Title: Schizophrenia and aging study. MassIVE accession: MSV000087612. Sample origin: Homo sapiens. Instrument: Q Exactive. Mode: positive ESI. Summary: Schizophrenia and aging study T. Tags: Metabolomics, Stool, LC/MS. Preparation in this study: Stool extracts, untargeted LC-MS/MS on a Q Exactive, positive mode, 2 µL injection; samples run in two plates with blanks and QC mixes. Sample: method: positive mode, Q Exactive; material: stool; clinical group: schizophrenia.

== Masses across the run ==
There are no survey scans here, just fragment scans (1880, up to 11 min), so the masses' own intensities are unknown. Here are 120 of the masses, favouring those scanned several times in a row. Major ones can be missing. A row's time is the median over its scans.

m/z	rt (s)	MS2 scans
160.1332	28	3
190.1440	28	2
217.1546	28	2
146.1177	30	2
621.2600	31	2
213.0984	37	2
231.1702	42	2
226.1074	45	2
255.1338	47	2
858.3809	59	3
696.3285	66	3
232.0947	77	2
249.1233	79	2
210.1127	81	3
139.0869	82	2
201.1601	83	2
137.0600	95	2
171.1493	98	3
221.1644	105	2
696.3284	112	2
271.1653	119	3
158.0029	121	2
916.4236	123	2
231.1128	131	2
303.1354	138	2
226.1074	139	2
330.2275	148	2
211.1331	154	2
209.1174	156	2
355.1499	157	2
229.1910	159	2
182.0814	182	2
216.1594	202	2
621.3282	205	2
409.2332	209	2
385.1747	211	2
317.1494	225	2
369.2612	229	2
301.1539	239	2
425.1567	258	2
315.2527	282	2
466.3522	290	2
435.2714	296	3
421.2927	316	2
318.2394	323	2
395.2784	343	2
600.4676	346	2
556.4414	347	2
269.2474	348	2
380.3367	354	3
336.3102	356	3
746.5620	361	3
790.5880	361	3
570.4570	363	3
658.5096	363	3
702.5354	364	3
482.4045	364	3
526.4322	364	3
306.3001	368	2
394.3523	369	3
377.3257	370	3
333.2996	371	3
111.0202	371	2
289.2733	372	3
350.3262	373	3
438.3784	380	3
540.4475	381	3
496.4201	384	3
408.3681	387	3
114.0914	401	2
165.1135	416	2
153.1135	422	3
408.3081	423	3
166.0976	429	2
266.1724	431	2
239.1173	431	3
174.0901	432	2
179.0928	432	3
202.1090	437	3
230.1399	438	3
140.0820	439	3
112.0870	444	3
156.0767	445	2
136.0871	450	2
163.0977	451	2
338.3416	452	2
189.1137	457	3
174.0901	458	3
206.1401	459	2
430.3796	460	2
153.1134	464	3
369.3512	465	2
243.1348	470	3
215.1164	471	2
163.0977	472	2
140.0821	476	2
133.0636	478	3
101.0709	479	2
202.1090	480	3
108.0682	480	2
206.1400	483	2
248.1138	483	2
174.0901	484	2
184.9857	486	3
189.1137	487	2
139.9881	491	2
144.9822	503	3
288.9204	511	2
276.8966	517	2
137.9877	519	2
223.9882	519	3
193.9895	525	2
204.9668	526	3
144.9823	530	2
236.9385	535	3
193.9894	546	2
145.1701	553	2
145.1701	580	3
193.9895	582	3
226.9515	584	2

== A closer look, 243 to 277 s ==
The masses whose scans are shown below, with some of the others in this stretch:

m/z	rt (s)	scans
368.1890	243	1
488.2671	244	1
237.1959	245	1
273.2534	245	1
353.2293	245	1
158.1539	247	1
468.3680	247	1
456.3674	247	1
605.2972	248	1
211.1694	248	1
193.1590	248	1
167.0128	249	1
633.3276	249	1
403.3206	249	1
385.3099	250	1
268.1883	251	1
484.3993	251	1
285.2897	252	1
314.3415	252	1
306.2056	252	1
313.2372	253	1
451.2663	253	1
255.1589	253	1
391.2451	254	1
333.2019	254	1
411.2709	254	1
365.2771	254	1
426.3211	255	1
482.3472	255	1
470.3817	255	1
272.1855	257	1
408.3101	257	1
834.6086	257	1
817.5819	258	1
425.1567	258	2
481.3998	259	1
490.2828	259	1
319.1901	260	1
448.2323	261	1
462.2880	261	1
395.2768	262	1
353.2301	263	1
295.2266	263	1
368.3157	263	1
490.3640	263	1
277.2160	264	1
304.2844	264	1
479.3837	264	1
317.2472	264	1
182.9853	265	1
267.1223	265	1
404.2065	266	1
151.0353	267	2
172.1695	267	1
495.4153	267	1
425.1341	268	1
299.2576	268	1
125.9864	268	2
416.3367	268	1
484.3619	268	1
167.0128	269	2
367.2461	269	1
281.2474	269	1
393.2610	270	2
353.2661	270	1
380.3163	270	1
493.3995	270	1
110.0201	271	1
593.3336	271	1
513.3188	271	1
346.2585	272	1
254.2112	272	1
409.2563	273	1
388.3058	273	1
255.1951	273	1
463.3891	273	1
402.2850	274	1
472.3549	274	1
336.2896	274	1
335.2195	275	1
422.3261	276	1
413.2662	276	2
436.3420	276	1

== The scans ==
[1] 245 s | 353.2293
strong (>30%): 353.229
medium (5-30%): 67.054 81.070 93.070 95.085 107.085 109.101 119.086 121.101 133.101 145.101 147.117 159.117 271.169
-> Tentative composition C18H34NaO5+. This scan alone may not settle the call. Confidence 0.73.
Fragment ions: m/z 353.229 precursor; m/z 159.117 C12H15+; m/z 147.117 C11H15+; m/z 145.101 C11H13+; m/z 133.101 C10H13+; m/z 121.101 C9H13+; m/z 119.086 C9H11+; m/z 109.101 C8H13+; m/z 107.085 C8H11+; m/z 95.085 C7H11+; m/z 93.070 C7H9+; m/z 81.070 C6H9+; m/z 67.054 C5H7+

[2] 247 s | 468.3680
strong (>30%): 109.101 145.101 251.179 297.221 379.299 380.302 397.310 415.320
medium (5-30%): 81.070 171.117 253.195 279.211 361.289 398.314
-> Likely formula C27H46O5 ([M+NH4]+, ion C27H50NO5+). Confidence 0.95.
Fragment ions: m/z 415.320 C27H43O3+ (2 H2O + NH3 lost); m/z 397.310 C27H41O2+; m/z 379.299 C27H39O+; m/z 253.195 C19H25+; m/z 251.179 C19H23+; m/z 171.117 C13H15+; m/z 145.101 C11H13+; m/z 109.101 C8H13+; m/z 81.070 C6H9+

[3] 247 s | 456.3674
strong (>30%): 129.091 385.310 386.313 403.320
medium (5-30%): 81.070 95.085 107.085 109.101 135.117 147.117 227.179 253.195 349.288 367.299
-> Tentatively CC(O)C(O)CCC(C)C1CCC2C3C(O)CC4CC(O)CCC4(C)C3CC(O)C12C or a related isomer (C26H46O5, [M+NH4]+). Confidence 0.52.
Possible structures for C26H46O5 [M+NH4]+ (probability): CC(O)C(O)CCC(C)C1CCC2C3C(O)CC4CC(O)CCC4(C)C3CC(O)C12C 0.22; CC(CCC(O)CCO)C1CCC2C3C(O)CC4CC(O)CCC4(C)C3CC(O)C12C 0.13; other 0.65
Fragment ions: m/z 403.320 C26H43O3+ (2 H2O + NH3 lost); m/z 385.310 C26H41O2+; m/z 367.299 C26H39O+; m/z 227.179 C17H23+; m/z 147.117 C11H15+; m/z 135.117 C10H15+; m/z 129.091 C7H13O2+; m/z 109.101 C8H13+; m/z 107.085 C8H11+; m/z 95.085 C7H11+; m/z 81.070 C6H9+

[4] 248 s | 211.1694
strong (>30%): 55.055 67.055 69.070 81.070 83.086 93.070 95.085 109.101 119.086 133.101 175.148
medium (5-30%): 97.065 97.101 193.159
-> Probably FA 13:1;O, C13H24O3, as [M+H-H2O]+. Confidence 0.73.
Fragment ions: m/z 193.159 C13H21O+ (H2O lost); m/z 175.148 C13H19+ (2 H2O lost); m/z 133.101 C10H13+; m/z 109.101 C8H13+ (C5H10O2 lost); m/z 97.101 C7H13+ (C6H10O2 lost); m/z 97.065 C6H9O+ (C7H14O lost); m/z 95.085 C7H11+ (C6H12O2 lost); m/z 93.070 C7H9+ (C6H14O2 lost); m/z 83.086 C6H11+ (C7H12O2 lost); m/z 81.070 C6H9+ (C7H14O2 lost); m/z 69.070 C5H9+ (C8H14O2 lost); m/z 67.055 C5H7+ (C8H16O2 lost); m/z 55.055 C4H7+ (C9H16O2 lost)

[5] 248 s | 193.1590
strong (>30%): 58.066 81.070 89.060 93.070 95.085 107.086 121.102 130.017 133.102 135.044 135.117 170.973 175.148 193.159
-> Comes out with scan 4, and the two masses fit one molecule, C13H24O3, as [M+H-H2O]+ there and [M+H-2H2O]+ here. So this ion is probably C13H21O+.
Fragment ions: m/z 193.159 precursor; m/z 175.148 C13H19+ (H2O lost); m/z 135.117 C10H15+ (C3H6O lost); m/z 133.102 C10H13+ (C3H8O lost); m/z 121.102 C9H13+ (C4H8O lost); m/z 107.086 C8H11+ (C5H10O lost); m/z 95.085 C7H11+ (C6H10O lost); m/z 93.070 C7H9+ (C6H12O lost); m/z 81.070 C6H9+ (C7H12O lost)

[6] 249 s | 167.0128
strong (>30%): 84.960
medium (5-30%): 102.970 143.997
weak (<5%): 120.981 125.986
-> Likely inorganic or metal-containing ion. Confidence 0.80.

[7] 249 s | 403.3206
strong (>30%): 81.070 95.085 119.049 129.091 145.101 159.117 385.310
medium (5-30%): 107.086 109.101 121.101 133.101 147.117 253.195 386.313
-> Elutes with scan 3, and together they fit one molecule, C26H46O5, as [M+NH4]+ there and [M+H-2H2O]+ here. So this ion is probably C26H43O3+.
Fragment ions: m/z 385.310 C26H41O2+ (H2O lost); m/z 159.117 C12H15+; m/z 147.117 C11H15+; m/z 145.101 C11H13+; m/z 133.101 C10H13+; m/z 129.091 C7H13O2+; m/z 121.101 C9H13+; m/z 109.101 C8H13+; m/z 107.086 C8H11+; m/z 95.085 C7H11+; m/z 81.070 C6H9+

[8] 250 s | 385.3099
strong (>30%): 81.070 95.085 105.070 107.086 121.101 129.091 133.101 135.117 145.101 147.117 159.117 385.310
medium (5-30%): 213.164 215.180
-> The ion is C26H41O2+. Confidence 1.00.
Fragment ions: m/z 385.310 precursor; m/z 215.180 C16H23+ (C10H18O2 lost); m/z 213.164 C16H21+ (C10H20O2 lost); m/z 159.117 C12H15+; m/z 147.117 C11H15+; m/z 145.101 C11H13+; m/z 135.117 C10H15+; m/z 133.101 C10H13+; m/z 129.091 C7H13O2+; m/z 121.101 C9H13+; m/z 107.086 C8H11+; m/z 105.070 C8H9+; m/z 95.085 C7H11+; m/z 81.070 C6H9+

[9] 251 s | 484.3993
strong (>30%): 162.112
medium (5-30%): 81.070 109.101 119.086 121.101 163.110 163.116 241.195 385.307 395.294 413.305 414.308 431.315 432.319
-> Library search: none. Ranked ion formulas (unconfirmed): C28H54NO5+, score 0.15. Fragments with one fitting formula: 162.112 C7H16NO3+, 121.101 C9H13+, 119.086 C9H11+, 109.101 C8H13+, 81.070 C6H9+.

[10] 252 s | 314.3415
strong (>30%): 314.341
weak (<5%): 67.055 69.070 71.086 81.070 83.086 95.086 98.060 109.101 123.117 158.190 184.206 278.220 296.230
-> Tentative composition C20H44NO+. This spectrum alone may not be enough to confirm it. Confidence 0.72.
Fragment ions: m/z 314.341 precursor; m/z 184.206 C12H26N+ (C8H18O lost); m/z 158.190 C10H24N+ (C10H20O lost); m/z 123.117 C9H15+; m/z 109.101 C8H13+; m/z 95.086 C7H11+; m/z 83.086 C6H11+; m/z 81.070 C6H9+; m/z 71.086 C5H11+; m/z 69.070 C5H9+; m/z 67.055 C5H7+

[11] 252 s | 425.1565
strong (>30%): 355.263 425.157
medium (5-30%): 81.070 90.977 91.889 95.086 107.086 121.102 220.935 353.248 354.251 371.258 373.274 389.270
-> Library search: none. Formula: undetermined. Fragments with one fitting formula: 121.102 C9H13+, 107.086 C8H11+, 95.086 C7H11+, 81.070 C6H9+.

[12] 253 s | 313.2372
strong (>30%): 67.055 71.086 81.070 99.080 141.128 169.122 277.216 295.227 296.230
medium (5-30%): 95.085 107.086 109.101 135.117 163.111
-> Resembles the [M+H]+ spectrum of FA 18:2;O (m/z 297.2424); the precursor differs by +O. That gives C18H32O4 ([M+H]+). The formula is firmer than the structure.
Fragment ions: m/z 295.227 C18H31O3+ (H2O lost); m/z 277.216 C18H29O2+ (2 H2O lost); m/z 169.122 C10H17O2+ (C8H16O2 lost); m/z 163.111 C11H15O+; m/z 135.117 C10H15+ (C8H18O4 lost); m/z 109.101 C8H13+; m/z 107.086 C8H11+; m/z 99.080 C6H11O+; m/z 95.085 C7H11+; m/z 81.070 C6H9+; m/z 71.086 C5H11+; m/z 67.055 C5H7+

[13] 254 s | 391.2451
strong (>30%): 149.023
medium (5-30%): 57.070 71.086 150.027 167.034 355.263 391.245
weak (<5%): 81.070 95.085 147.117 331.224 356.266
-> Tentative composition C21H36NaO5+. This spectrum alone may not be enough to confirm it. Confidence 0.50.
Fragment ions: m/z 391.245 precursor; m/z 331.224 C19H32NaO3+ (C2H4O2 lost); m/z 167.034 C8H7O4+; m/z 149.023 C8H5O3+; m/z 71.086 C5H11+; m/z 57.070 C4H9+

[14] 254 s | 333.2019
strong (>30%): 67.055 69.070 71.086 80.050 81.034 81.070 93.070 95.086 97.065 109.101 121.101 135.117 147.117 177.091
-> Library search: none. Ranked ion formulas (unconfirmed): C15H29N2O6+, score 0.77. The first would be C15H28N2O6 as [M+H]+. Assuming C15H29N2O6+: assigned ions: 177.091 C11H13O2+, 147.117 C11H15+, 135.117 C10H15+, 121.101 C9H13+, 109.101 C8H13+, 97.065 C6H9O+, 95.086 C7H11+, 93.070 C7H9+, 81.070 C6H9+, 81.034 C5H5O+, 80.050 C5H6N+, 71.086 C5H11+, 69.070 C5H9+, 67.055 C5H7+.

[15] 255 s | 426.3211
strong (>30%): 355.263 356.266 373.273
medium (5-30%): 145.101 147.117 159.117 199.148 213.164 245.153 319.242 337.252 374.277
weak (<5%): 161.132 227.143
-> [M+NH4]+, C24H40O5, CC(CCC(=O)O)C1CCC2C3C(O)CC4CC(O)CCC4(C)C3CC(O)C12C, cholic acid [level 2].
Fragment ions: m/z 373.273 C24H37O3+ (2 H2O + NH3 lost); m/z 355.263 C24H35O2+; m/z 337.252 C24H33O+; m/z 227.143 C16H19O+; m/z 213.164 C16H21+; m/z 199.148 C15H19+; m/z 161.132 C12H17+; m/z 159.117 C12H15+; m/z 147.117 C11H15+; m/z 145.101 C11H13+

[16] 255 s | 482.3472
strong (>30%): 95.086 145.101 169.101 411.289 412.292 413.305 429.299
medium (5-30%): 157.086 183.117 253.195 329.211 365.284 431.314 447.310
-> Likely formula C27H44O6 ([M+NH4]+, ion C27H48NO6+). Confidence 0.97. Class: Steroids and steroid derivatives.
Fragment ions: m/z 447.310 C27H43O5+ (H2O + NH3 lost); m/z 429.299 C27H41O4+ (2 H2O + NH3 lost); m/z 411.289 C27H39O3+; m/z 365.284 C26H37O+; m/z 253.195 C19H25+; m/z 183.117 C14H15+; m/z 169.101 C13H13+; m/z 157.086 C8H13O3+; m/z 145.101 C11H13+; m/z 95.086 C7H11+

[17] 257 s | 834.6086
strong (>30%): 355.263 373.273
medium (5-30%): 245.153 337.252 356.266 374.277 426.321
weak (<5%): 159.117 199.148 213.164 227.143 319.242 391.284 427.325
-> Appears at about the same time as scan 15, and the two masses fit one molecule, C24H40O5, as [M+NH4]+ there and [2M+NH4]+ here. So this ion is probably C48H84NO10+.
Fragment ions: m/z 426.321 C24H44NO5+; m/z 373.273 C24H37O3+; m/z 355.263 C24H35O2+; m/z 337.252 C24H33O+; m/z 319.242 C24H31+; m/z 245.153 C16H21O2+; m/z 213.164 C16H21+

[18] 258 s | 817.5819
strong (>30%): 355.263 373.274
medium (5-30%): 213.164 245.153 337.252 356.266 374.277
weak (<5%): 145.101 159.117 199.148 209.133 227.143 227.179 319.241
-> Elutes with scan 15, and together they fit one molecule, C24H40O5, as [M+NH4]+ there and [2M+H]+ here. The ion is then C48H81O10+.
Fragment ions: m/z 373.274 C24H37O3+; m/z 355.263 C24H35O2+; m/z 337.252 C24H33O+; m/z 319.241 C24H31+; m/z 245.153 C16H21O2+; m/z 213.164 C16H21+; m/z 159.117 C12H15+

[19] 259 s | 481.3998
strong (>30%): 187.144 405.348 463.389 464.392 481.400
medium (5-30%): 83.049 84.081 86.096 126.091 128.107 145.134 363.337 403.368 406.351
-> Likely formula C28H52N2O4 ([M+H]+, ion C28H53N2O4+). Confidence 0.84.
Fragment ions: m/z 481.400 precursor; m/z 463.389 C28H51N2O3+ (H2O lost); m/z 405.348 C25H45N2O2+ (C3H8O2 lost); m/z 403.368 C26H47N2O+ (C2H6O3 lost); m/z 363.337 C23H43N2O+ (C5H10O3 lost); m/z 187.144 C9H19N2O2+; m/z 145.134 C7H17N2O+; m/z 128.107 C7H14NO+; m/z 126.091 C7H12NO+; m/z 86.096 C5H12N+; m/z 84.081 C5H10N+; m/z 83.049 C5H7O+

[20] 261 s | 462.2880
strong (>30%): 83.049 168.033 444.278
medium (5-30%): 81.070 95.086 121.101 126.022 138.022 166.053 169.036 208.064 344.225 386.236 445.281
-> Tentative composition C23H44NO6S+. Confidence 0.69.
Fragment ions: m/z 444.278 C23H42NO5S+ (H2O lost); m/z 386.236 C20H36NO4S+ (C3H8O2 lost); m/z 344.225 C18H34NO3S+ (C5H10O3 lost); m/z 208.064 C7H14NO4S+; m/z 168.033 C4H10NO4S+; m/z 166.053 C5H12NO3S+; m/z 138.022 C3H8NO3S+; m/z 126.022 C2H8NO3S+; m/z 121.101 C9H13+; m/z 95.086 C7H11+; m/z 83.049 C5H7O+; m/z 81.070 C6H9+

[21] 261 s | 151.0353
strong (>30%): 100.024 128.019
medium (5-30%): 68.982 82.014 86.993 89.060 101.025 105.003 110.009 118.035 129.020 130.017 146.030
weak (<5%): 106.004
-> Likely magnesium adduct ion: MgC5H7N2O2+. Confidence 0.79.

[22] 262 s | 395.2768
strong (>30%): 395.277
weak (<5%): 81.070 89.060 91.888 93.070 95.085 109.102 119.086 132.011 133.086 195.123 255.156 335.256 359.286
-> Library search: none. Formula: undetermined. Mass differences fit C2H4O2 to 335.256. Fragments with one fitting formula: 133.086 C6H13O3+, 119.086 C9H11+, 109.102 C8H13+, 95.085 C7H11+, 93.070 C7H9+, 89.060 C4H9O2+, 81.070 C6H9+.

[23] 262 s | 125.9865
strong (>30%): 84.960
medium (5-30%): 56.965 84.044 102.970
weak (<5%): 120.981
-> Likely calcium adduct ion: CaC3H4NO2+. Confidence 0.65.

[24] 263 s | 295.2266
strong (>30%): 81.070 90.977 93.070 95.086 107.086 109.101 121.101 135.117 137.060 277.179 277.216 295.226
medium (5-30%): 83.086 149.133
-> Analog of FA 18:4; mass difference +18.0106, +H2O. That gives C18H31O3+. The link is tentative.
Fragment ions: m/z 295.226 precursor; m/z 277.216 C18H29O2+ (H2O lost); m/z 149.133 C11H17+ (C7H14O3 lost); m/z 137.060 C8H9O2+ (C10H22O lost); m/z 135.117 C10H15+ (C8H16O3 lost); m/z 121.101 C9H13+ (C9H18O3 lost); m/z 109.101 C8H13+ (C10H18O3 lost); m/z 107.086 C8H11+ (C10H20O3 lost); m/z 95.086 C7H11+; m/z 93.070 C7H9+; m/z 83.086 C6H11+; m/z 81.070 C6H9+

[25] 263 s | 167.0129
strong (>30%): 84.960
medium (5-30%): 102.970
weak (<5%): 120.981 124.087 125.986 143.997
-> Likely inorganic or metal-containing ion. Confidence 0.80.

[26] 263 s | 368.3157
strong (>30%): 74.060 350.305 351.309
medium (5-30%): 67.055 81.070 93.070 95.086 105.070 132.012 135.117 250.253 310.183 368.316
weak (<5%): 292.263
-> The ion is C22H42NO3+. Confidence 1.00.
Fragment ions: m/z 368.316 precursor; m/z 350.305 C22H40NO2+ (H2O lost); m/z 292.263 C19H34NO+ (C3H8O2 lost); m/z 250.253 C17H32N+ (C5H10O3 lost); m/z 135.117 C10H15+; m/z 105.070 C8H9+; m/z 95.086 C7H11+; m/z 93.070 C7H9+; m/z 81.070 C6H9+; m/z 74.060 C3H8NO+; m/z 67.055 C5H7+

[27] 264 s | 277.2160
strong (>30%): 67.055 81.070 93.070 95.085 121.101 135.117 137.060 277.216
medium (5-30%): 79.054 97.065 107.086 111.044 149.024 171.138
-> The ion is C18H29O2+. Confidence 1.00.
Fragment ions: m/z 277.216 precursor; m/z 171.138 C10H19O2+ (C8H10 lost); m/z 137.060 C8H9O2+ (C10H20 lost); m/z 135.117 C10H15+ (C8H14O2 lost); m/z 121.101 C9H13+ (C9H16O2 lost); m/z 111.044 C6H7O2+ (C12H22 lost); m/z 107.086 C8H11+ (C10H18O2 lost); m/z 97.065 C6H9O+ (C12H20O lost); m/z 95.085 C7H11+ (C11H18O2 lost); m/z 93.070 C7H9+ (C11H20O2 lost); m/z 81.070 C6H9+ (C12H20O2 lost); m/z 79.054 C6H7+ (C12H22O2 lost); m/z 67.055 C5H7+

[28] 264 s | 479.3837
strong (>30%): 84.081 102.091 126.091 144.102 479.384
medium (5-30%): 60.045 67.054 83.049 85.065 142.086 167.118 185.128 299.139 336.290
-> Likely formula C28H50N2O4 ([M+H]+, ion C28H51N2O4+). Confidence 0.85.
Possible structures for C28H50N2O4 [M+H]+ (probability): Carpaine, CC1NC2CCCCCCCC(=O)OC3CCC(CCCCCCCC(=O)OC1CC2)NC3C 0.14; other 0.86
Fragment ions: m/z 479.384 precursor; m/z 336.290 C21H38NO2+ (C7H13NO2 lost); m/z 185.128 C9H17N2O2+; m/z 167.118 C9H15N2O+; m/z 144.102 C7H14NO2+; m/z 142.086 C7H12NO2+; m/z 126.091 C7H12NO+; m/z 102.091 C5H12NO+; m/z 85.065 C5H9O+; m/z 84.081 C5H10N+; m/z 83.049 C5H7O+; m/z 67.054 C5H7+; m/z 60.045 C2H6NO+

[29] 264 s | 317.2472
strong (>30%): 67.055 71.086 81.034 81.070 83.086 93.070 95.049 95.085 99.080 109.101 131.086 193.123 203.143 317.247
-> The ion is C21H33O2+. Confidence 0.99.
Possible structures for C21H32O2 [M+H]+ (probability): CCCCCC(=O)C=CC=CCCCCCCCc1ccco1 (in silico) 0.11; other 0.89
Fragment ions: m/z 317.247 precursor; m/z 203.143 C14H19O+ (C7H14O lost); m/z 193.123 C12H17O2+ (C9H16 lost); m/z 131.086 C10H11+ (C11H22O2 lost); m/z 109.101 C8H13+; m/z 99.080 C6H11O+; m/z 95.085 C7H11+; m/z 95.049 C6H7O+; m/z 93.070 C7H9+; m/z 83.086 C6H11+; m/z 81.070 C6H9+; m/z 81.034 C5H5O+; m/z 71.086 C5H11+; m/z 67.055 C5H7+

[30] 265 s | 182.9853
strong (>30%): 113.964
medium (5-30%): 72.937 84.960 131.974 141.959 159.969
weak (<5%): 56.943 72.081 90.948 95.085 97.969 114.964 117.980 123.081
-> Likely inorganic or metal-containing ion. Confidence 0.80.

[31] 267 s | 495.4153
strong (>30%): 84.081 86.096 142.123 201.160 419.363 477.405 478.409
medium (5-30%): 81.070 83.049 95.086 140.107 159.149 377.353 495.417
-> Likely formula C29H54N2O4 ([M+H]+, ion C29H55N2O4+). Confidence 0.77.
Fragment ions: m/z 495.417 precursor; m/z 477.405 C29H53N2O3+ (H2O lost); m/z 419.363 C26H47N2O2+ (C3H8O2 lost); m/z 377.353 C24H45N2O+ (C5H10O3 lost); m/z 201.160 C10H21N2O2+; m/z 159.149 C8H19N2O+; m/z 142.123 C8H16NO+; m/z 140.107 C8H14NO+; m/z 95.086 C7H11+; m/z 86.096 C5H12N+; m/z 84.081 C5H10N+; m/z 83.049 C5H7O+; m/z 81.070 C6H9+

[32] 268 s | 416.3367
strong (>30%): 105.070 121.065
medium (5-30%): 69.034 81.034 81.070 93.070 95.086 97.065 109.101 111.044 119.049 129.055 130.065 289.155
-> Tentative composition C23H46NO5+. Confidence 0.59.
Fragment ions: m/z 130.065 C9H8N+; m/z 129.055 C6H9O3+; m/z 121.065 C8H9O+; m/z 119.049 C8H7O+; m/z 111.044 C6H7O2+; m/z 109.101 C8H13+; m/z 105.070 C8H9+; m/z 97.065 C6H9O+; m/z 95.086 C7H11+; m/z 93.070 C7H9+; m/z 81.070 C6H9+; m/z 81.034 C5H5O+; m/z 69.034 C4H5O+

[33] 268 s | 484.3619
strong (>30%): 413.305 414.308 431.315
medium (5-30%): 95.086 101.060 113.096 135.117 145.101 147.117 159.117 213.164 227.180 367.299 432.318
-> Likely formula C27H46O6 ([M+NH4]+, ion C27H50NO6+). Confidence 0.98.
Possible structures for C27H46O6 [M+NH4]+ (probability): CC(CCC(O)C(C)C(=O)O)C1CCC2C3C(O)CC4CC(O)CCC4(C)C3CC(O)C12C 0.13; CC(CCCC(C)(O)C(=O)O)C1CCC2C3C(O)CC4CC(O)CCC4(C)C3CC(O)C12C 0.11; CC(CCC(O)C(C)C(=O)O)C1C(O)CC2C3C(O)CC4CC(O)CCC4(C)C3CCC21C 0.03; other 0.73
Fragment ions: m/z 431.315 C27H43O4+ (2 H2O + NH3 lost); m/z 413.305 C27H41O3+; m/z 367.299 C26H39O+; m/z 227.180 C17H23+; m/z 213.164 C16H21+; m/z 159.117 C12H15+; m/z 147.117 C11H15+; m/z 145.101 C11H13+; m/z 135.117 C10H15+; m/z 113.096 C7H13O+; m/z 101.060 C5H9O2+; m/z 95.086 C7H11+

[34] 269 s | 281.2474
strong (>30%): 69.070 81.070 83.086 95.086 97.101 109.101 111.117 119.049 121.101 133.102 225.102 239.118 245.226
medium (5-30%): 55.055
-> The ion is C18H33O2+. Confidence 1.00.
Fragment ions: m/z 245.226 C18H29+ (2 H2O lost); m/z 133.102 C10H13+; m/z 121.101 C9H13+ (C9H20O2 lost); m/z 111.117 C8H15+ (C10H18O2 lost); m/z 109.101 C8H13+ (C10H20O2 lost); m/z 97.101 C7H13+ (C11H20O2 lost); m/z 95.086 C7H11+ (C11H22O2 lost); m/z 83.086 C6H11+ (C12H22O2 lost); m/z 81.070 C6H9+; m/z 69.070 C5H9+; m/z 55.055 C4H7+

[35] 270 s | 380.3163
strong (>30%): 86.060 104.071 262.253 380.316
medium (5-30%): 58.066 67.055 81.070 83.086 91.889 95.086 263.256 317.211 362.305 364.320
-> The ion is C23H42NO3+. Confidence 0.92.
Fragment ions: m/z 380.316 precursor; m/z 362.305 C23H40NO2+ (H2O lost); m/z 262.253 C18H32N+ (C5H10O3 lost); m/z 104.071 C4H10NO2+; m/z 95.086 C7H11+; m/z 86.060 C4H8NO+; m/z 83.086 C6H11+; m/z 81.070 C6H9+; m/z 67.055 C5H7+; m/z 58.066 C3H8N+

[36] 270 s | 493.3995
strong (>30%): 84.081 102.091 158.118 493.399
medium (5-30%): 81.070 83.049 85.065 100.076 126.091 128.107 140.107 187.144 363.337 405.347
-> Tentative composition C29H53N2O4+. Confidence 0.61.
Fragment ions: m/z 493.399 precursor; m/z 405.347 C25H45N2O2+ (C4H8O2 lost); m/z 363.337 C23H43N2O+ (C6H10O3 lost); m/z 187.144 C9H19N2O2+; m/z 158.118 C8H16NO2+; m/z 140.107 C8H14NO+; m/z 128.107 C7H14NO+; m/z 126.091 C7H12NO+; m/z 102.091 C5H12NO+; m/z 100.076 C5H10NO+; m/z 85.065 C5H9O+; m/z 84.081 C5H10N+; m/z 83.049 C5H7O+; m/z 81.070 C6H9+

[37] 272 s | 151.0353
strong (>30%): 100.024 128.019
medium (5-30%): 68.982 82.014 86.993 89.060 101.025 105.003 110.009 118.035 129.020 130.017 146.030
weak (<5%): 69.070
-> Likely magnesium adduct ion: MgC5H7N2O2+. Confidence 0.79.

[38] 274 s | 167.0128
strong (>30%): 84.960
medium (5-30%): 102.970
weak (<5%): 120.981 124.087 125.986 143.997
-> Likely inorganic or metal-containing ion. Confidence 0.80.

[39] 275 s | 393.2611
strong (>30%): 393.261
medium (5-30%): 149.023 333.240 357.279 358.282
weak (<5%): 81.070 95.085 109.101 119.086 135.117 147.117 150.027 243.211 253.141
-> The ion is C21H38NaO5+. This scan alone may not settle the call.

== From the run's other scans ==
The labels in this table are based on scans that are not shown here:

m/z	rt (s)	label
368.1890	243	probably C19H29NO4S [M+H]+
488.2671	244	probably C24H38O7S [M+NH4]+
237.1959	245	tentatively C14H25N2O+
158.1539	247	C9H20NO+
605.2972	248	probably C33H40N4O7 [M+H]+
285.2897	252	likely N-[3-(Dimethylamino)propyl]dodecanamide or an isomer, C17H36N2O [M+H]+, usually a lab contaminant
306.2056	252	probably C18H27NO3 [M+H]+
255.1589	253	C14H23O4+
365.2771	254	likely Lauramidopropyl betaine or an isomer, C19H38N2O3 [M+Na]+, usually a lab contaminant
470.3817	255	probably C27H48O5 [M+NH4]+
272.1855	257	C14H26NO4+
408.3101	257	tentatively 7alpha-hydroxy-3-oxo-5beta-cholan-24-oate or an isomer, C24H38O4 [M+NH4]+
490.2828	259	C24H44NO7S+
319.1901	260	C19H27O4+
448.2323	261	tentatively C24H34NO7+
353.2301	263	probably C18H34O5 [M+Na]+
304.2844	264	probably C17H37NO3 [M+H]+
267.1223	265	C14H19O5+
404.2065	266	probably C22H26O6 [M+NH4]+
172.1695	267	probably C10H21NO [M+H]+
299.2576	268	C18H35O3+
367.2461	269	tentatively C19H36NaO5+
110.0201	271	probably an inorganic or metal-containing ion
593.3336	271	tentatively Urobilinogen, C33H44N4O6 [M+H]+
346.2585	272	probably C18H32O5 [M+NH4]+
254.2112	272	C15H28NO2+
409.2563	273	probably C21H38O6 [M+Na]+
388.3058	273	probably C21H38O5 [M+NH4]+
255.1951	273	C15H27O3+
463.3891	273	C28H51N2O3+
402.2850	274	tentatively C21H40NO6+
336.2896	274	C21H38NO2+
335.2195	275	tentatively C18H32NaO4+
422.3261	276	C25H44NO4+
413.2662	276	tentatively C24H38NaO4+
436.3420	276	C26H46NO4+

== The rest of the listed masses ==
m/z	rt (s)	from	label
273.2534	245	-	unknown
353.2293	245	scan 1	tentatively C18H34NaO5+
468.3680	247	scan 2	probably C27H46O5 [M+NH4]+
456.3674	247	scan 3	tentatively CC(O)C(O)CCC(C)C1CCC2C3C(O)CC4CC(O)CCC4(C)C3CC(O)C12C or an isomer, C26H46O5 [M+NH4]+
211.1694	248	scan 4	likely FA 13:1;O, C13H24O3 [M+H-H2O]+
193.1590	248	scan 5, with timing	probably [M+H-2H2O]+ of the molecule that gives 211.1694 (likely FA 13:1;O)
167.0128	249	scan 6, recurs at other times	probably an inorganic or metal-containing ion (perhaps background, or a peak's tail)
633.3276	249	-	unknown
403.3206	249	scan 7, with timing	probably [M+H-2H2O]+ of the molecule that gives 456.3674 (C26H46O5)
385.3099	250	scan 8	C26H41O2+
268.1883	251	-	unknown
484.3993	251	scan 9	unknown
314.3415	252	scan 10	tentatively C20H44NO+
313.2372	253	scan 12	probably C18H32O4 [M+H]+
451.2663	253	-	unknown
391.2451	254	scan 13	tentatively C21H36NaO5+
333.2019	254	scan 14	unknown
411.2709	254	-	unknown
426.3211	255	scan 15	putatively cholic acid, C24H40O5 [M+NH4]+
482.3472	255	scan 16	probably C27H44O6 [M+NH4]+
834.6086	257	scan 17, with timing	probably [2M+NH4]+ of the molecule that gives 426.3211 (putatively cholic acid)
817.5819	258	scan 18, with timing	probably [2M+H]+ of the molecule that gives 426.3211 (putatively cholic acid)
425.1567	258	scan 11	unknown
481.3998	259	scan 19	probably C28H52N2O4 [M+H]+
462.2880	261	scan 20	tentatively C23H44NO6S+
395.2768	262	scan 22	unknown
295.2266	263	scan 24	C18H31O3+
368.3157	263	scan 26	C22H42NO3+
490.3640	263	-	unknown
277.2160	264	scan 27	C18H29O2+
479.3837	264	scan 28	probably C28H50N2O4 [M+H]+
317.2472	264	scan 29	C21H33O2+
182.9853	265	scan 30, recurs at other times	probably an inorganic or metal-containing ion (perhaps background, or a peak's tail)
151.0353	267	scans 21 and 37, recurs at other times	probably a magnesium adduct ion (perhaps background, or a peak's tail)
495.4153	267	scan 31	probably C29H54N2O4 [M+H]+
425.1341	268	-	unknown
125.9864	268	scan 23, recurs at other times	probably a calcium adduct ion (perhaps background, or a peak's tail)
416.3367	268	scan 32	tentatively C23H46NO5+
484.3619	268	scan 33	probably C27H46O6 [M+NH4]+
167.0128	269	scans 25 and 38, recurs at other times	probably an inorganic or metal-containing ion (perhaps background, or a peak's tail)
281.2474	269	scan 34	C18H33O2+
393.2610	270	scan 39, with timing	probably [M+Na]+ of the molecule that gives 388.3058 (C21H38O5)
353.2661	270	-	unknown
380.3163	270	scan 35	C23H42NO3+
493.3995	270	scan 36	tentatively C29H53N2O4+
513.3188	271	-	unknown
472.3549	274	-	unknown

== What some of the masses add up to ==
- At 247 s, 2 masses probably come from one molecule, tentatively CC(O)C(O)CCC(C)C1CCC2C3C(O)CC4CC(O)CCC4(C)C3CC(O)C12C or an isomer (C26H46O5): 456.3674 [M+NH4]+ and 403.3206 [M+H-2H2O]+.
- At 248 s, 2 masses probably come from one molecule, likely FA 13:1;O (C13H24O3): 211.1694 [M+H-H2O]+ and 193.1590 [M+H-2H2O]+.
- At 255 s, 3 masses probably come from one molecule, putatively cholic acid (C24H40O5): 426.3211 [M+NH4]+, 817.5819 [2M+H]+ and 834.6086 [2M+NH4]+.
- At 273 s, 2 masses probably come from one molecule, C21H38O5: 388.3058 [M+NH4]+ and 393.2610 [M+Na]+.